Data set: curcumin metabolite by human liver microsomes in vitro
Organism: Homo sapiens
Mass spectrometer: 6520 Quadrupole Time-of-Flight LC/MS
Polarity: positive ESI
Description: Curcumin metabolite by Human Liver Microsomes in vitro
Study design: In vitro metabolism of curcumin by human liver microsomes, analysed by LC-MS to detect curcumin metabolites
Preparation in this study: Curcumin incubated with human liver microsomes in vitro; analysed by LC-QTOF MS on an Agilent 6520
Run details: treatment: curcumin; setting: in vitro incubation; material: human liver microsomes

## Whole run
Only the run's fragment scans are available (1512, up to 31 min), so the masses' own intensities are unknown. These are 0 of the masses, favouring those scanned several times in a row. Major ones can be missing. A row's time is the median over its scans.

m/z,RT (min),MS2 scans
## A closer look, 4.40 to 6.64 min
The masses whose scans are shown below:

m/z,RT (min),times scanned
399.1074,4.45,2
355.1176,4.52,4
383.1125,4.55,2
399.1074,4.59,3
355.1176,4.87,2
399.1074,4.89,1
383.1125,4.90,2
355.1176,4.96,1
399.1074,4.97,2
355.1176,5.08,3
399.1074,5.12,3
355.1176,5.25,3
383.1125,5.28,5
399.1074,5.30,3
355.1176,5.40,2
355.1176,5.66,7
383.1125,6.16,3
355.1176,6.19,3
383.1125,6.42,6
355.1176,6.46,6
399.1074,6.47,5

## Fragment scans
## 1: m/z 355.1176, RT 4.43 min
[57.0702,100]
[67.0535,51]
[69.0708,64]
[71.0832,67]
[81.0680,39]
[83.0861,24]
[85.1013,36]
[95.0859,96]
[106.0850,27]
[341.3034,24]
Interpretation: Best ion formula, uncertain: C20H19O6+. Much of the strong signal is not assigned to this ion.

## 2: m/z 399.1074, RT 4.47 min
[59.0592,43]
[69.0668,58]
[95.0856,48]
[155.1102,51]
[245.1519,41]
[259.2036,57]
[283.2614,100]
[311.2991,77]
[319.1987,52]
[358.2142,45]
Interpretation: Small ions: 95.0856 C7H11+, 59.0592 C2H7N2+.

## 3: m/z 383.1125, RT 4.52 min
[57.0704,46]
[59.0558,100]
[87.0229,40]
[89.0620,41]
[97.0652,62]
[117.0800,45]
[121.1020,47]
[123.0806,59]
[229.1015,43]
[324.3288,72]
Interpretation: Small ions: 123.0806 C8H11O+, 97.0652 C6H9O+, 57.0704 C4H9+.

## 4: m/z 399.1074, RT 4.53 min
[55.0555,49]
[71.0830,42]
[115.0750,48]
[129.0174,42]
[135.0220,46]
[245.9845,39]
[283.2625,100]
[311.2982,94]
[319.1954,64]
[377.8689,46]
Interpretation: No annotation.

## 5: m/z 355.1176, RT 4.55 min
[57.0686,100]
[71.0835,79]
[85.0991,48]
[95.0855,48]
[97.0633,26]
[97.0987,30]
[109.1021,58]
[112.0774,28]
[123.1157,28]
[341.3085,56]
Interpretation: Small ions: 123.1157 C9H15+, 95.0855 C7H11+.

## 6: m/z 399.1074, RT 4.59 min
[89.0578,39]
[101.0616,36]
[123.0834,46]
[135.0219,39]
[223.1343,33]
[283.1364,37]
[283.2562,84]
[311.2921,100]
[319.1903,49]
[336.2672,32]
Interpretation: Unassigned.

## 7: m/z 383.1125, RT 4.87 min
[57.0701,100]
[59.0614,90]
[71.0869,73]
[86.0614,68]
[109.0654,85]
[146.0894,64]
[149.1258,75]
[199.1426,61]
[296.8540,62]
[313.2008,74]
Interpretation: Best ion formula, uncertain: C21H19O7+. Much of the strong signal is not assigned to this ion.

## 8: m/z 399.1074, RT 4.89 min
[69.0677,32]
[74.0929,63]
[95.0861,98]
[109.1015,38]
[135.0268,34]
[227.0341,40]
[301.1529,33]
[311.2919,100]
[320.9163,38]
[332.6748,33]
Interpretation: Small ions: 109.1015 C8H13+, 95.0861 C7H11+.

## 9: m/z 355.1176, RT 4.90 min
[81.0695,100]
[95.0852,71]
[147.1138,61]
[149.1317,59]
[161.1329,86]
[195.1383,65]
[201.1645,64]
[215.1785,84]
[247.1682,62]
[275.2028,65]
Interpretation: Small ions: 161.1329 C12H17+, 149.1317 C11H17+, 95.0852 C7H11+, 81.0695 C6H9+.

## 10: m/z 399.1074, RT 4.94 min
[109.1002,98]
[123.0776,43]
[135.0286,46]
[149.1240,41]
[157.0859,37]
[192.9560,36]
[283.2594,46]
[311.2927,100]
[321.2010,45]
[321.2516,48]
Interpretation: Small ions: 157.0859 C8H13O3+, 109.1002 C8H13+.

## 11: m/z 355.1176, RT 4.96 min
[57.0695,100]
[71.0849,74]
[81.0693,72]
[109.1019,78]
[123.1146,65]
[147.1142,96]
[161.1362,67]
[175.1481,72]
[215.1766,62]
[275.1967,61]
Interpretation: Best ion formula, uncertain: C20H19O6+. This spectrum alone may not be enough to confirm it. Much of the strong signal is not assigned to this ion.

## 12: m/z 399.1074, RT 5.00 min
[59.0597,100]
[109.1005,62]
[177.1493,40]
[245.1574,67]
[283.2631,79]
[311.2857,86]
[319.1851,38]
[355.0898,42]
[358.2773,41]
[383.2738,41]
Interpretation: Small ions: 109.1005 C8H13+, 59.0597 C2H7N2+.

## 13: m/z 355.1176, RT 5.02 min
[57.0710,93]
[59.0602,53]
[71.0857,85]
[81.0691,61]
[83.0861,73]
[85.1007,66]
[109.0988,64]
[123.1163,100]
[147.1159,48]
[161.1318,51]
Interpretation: Best ion formula, uncertain: C20H19O6+. Much of the strong signal is not assigned to this ion.

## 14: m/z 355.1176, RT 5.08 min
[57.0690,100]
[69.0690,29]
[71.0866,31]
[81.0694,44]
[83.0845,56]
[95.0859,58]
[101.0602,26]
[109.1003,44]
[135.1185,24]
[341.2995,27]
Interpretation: Small ions: 109.1003 C8H13+, 101.0602 C5H9O2+, 95.0859 C7H11+, 83.0845 C6H11+, 81.0694 C6H9+, 69.0690 C5H9+, 57.0690 C4H9+.

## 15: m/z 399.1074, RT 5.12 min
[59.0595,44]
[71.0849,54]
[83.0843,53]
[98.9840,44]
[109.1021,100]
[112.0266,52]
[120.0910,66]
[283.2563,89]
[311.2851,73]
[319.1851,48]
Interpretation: Small ions: 83.0843 C6H11+, 71.0849 C5H11+, 59.0595 C2H7N2+.

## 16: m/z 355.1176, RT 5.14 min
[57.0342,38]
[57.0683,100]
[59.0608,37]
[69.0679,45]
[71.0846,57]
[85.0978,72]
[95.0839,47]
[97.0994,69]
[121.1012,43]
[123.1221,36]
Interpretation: Small ions: 121.1012 C9H13+, 71.0846 C5H11+, 59.0608 C2H7N2+, 57.0342 C3H5O+.

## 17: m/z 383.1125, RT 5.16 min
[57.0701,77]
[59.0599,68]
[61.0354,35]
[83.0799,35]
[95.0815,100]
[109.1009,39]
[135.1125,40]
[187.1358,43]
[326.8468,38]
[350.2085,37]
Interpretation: Small ions: 135.1125 C5H15N2O2+, 109.1009 C8H13+, 59.0599 C2H7N2+, 57.0701 C4H9+.

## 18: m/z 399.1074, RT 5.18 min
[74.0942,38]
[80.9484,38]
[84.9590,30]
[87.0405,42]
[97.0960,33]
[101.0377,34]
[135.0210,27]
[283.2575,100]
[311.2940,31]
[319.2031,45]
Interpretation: Small ions: 101.0377 C8H5+.

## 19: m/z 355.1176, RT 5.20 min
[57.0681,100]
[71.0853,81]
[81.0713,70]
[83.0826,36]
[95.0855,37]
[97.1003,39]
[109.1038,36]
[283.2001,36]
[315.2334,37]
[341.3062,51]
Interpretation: Best ion formula, uncertain: C20H19O6+. Much of the strong signal is not assigned to this ion.

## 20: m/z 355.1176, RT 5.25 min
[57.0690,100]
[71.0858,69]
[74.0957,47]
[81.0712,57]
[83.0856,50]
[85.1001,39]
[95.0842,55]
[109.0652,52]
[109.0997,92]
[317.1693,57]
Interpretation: Best ion formula, uncertain: C20H19O6+. Much of the strong signal is not assigned to this ion.

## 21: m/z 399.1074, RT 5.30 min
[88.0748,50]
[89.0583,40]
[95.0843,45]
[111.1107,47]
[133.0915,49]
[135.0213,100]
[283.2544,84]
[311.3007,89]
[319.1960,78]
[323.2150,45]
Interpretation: Small ions: 88.0748 C4H10NO+.

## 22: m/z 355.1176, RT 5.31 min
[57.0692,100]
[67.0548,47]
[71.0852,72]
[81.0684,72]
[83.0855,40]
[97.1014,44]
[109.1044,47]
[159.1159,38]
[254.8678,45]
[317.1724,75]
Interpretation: Best ion formula, uncertain: C20H19O6+. This scan alone may not settle the call. Much of the strong signal is not assigned to this ion.

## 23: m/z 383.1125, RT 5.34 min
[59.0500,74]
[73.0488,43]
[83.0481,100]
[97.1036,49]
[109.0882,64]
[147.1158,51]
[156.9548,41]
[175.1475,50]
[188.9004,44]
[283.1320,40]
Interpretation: Best ion formula, uncertain: C21H19O7+. Much of the strong signal is not assigned to this ion.

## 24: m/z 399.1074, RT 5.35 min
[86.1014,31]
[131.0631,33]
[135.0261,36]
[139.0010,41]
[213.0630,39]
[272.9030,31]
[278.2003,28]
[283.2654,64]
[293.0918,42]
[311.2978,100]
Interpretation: No annotation.

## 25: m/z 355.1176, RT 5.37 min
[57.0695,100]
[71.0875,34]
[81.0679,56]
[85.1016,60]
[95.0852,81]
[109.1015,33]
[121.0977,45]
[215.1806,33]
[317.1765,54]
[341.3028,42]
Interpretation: Best ion formula, uncertain: C20H19O6+. Much of the strong signal is not assigned to this ion.

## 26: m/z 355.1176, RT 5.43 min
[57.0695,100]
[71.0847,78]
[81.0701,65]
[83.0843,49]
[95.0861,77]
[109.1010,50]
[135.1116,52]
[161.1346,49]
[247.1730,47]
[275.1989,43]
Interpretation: Best ion formula, uncertain: C20H19O6+. Much of the strong signal is not assigned to this ion.

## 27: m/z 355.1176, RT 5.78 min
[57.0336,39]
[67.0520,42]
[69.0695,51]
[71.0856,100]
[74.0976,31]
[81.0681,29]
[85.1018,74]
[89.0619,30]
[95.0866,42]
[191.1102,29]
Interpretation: Best ion formula, uncertain: C20H19O6+. Much of the strong signal is not assigned to this ion.

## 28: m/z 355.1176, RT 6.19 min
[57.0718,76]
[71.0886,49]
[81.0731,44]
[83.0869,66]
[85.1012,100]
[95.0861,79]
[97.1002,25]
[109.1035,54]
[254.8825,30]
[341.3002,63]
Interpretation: Best ion formula, uncertain: C20H19O6+. Much of the strong signal is not assigned to this ion.

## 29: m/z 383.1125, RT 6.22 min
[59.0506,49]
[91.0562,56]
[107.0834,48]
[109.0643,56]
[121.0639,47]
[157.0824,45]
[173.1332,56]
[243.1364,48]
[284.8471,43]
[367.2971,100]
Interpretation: No annotation.

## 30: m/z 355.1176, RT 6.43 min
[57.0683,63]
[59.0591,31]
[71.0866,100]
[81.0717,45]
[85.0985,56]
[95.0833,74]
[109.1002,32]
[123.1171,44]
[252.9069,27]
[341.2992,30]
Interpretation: Small ions: 123.1171 C9H15+, 109.1002 C8H13+.

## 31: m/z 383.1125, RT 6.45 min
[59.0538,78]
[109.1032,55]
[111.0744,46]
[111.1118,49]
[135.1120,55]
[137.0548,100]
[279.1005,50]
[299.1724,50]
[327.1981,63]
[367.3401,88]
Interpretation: Best ion formula, uncertain: C21H19O7+. Much of the strong signal is not assigned to this ion.

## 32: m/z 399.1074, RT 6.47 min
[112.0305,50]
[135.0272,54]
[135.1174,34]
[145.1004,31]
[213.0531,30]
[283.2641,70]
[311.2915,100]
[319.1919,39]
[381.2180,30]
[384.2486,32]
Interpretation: Small ions: 145.1004 C11H13+, 135.1174 C10H15+.

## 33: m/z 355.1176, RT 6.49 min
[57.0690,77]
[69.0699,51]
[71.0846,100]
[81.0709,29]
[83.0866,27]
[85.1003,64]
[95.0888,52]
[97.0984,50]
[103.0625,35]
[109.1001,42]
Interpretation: Small ions: 109.1001 C8H13+, 85.1003 C6H13+, 71.0846 C5H11+, 69.0699 C5H9+, 57.0690 C4H9+.

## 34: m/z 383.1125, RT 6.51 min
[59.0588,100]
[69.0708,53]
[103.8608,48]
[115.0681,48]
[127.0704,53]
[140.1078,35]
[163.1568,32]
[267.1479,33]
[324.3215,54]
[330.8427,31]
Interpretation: Not annotated.

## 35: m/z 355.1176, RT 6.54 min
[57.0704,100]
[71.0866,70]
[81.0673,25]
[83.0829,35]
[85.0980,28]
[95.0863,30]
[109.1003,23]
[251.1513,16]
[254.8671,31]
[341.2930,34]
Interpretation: Best ion formula, uncertain: C20H19O6+.

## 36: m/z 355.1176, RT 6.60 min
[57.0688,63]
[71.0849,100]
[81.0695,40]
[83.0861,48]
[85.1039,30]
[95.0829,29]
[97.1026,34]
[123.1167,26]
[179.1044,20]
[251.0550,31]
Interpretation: Best ion formula, uncertain: C20H19O6+.

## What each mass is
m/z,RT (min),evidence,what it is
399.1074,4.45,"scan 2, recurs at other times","unknown (perhaps background, or a peak's tail)"
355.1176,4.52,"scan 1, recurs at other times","tentatively C20H19O6+ (the spectrum may be mixed) (perhaps background, or a peak's tail)"
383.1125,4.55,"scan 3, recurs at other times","unknown (perhaps background, or a peak's tail)"
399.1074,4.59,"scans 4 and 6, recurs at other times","unknown (perhaps background, or a peak's tail)"
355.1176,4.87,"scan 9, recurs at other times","unknown (perhaps background, or a peak's tail)"
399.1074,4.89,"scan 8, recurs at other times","unknown (perhaps background, or a peak's tail)"
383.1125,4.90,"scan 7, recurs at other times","tentatively C21H19O7+ (the spectrum may be mixed) (perhaps background, or a peak's tail)"
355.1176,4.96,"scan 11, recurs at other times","tentatively C20H19O6+ (the spectrum may be mixed) (perhaps background, or a peak's tail)"
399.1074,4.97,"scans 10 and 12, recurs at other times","unknown (perhaps background, or a peak's tail)"
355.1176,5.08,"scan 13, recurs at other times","tentatively C20H19O6+ (the spectrum may be mixed) (perhaps background, or a peak's tail)"
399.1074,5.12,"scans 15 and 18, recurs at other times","unknown (perhaps background, or a peak's tail)"
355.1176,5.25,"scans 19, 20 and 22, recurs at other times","tentatively C20H19O6+ (the spectrum may be mixed) (perhaps background, or a peak's tail)"
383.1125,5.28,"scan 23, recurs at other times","tentatively C21H19O7+ (the spectrum may be mixed) (perhaps background, or a peak's tail)"
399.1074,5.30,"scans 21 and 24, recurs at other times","unknown (perhaps background, or a peak's tail)"
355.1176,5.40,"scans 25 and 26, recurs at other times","tentatively C20H19O6+ (the spectrum may be mixed) (perhaps background, or a peak's tail)"
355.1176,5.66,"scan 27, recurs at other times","tentatively C20H19O6+ (the spectrum may be mixed) (perhaps background, or a peak's tail)"
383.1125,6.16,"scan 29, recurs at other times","unknown (perhaps background, or a peak's tail)"
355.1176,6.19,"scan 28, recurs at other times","tentatively C20H19O6+ (the spectrum may be mixed) (perhaps background, or a peak's tail)"
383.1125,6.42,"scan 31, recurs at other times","tentatively C21H19O7+ (the spectrum may be mixed) (perhaps background, or a peak's tail)"
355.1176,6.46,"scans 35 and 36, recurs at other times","tentatively C20H19O6+ (perhaps background, or a peak's tail)"
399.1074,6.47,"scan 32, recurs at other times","unknown (perhaps background, or a peak's tail)"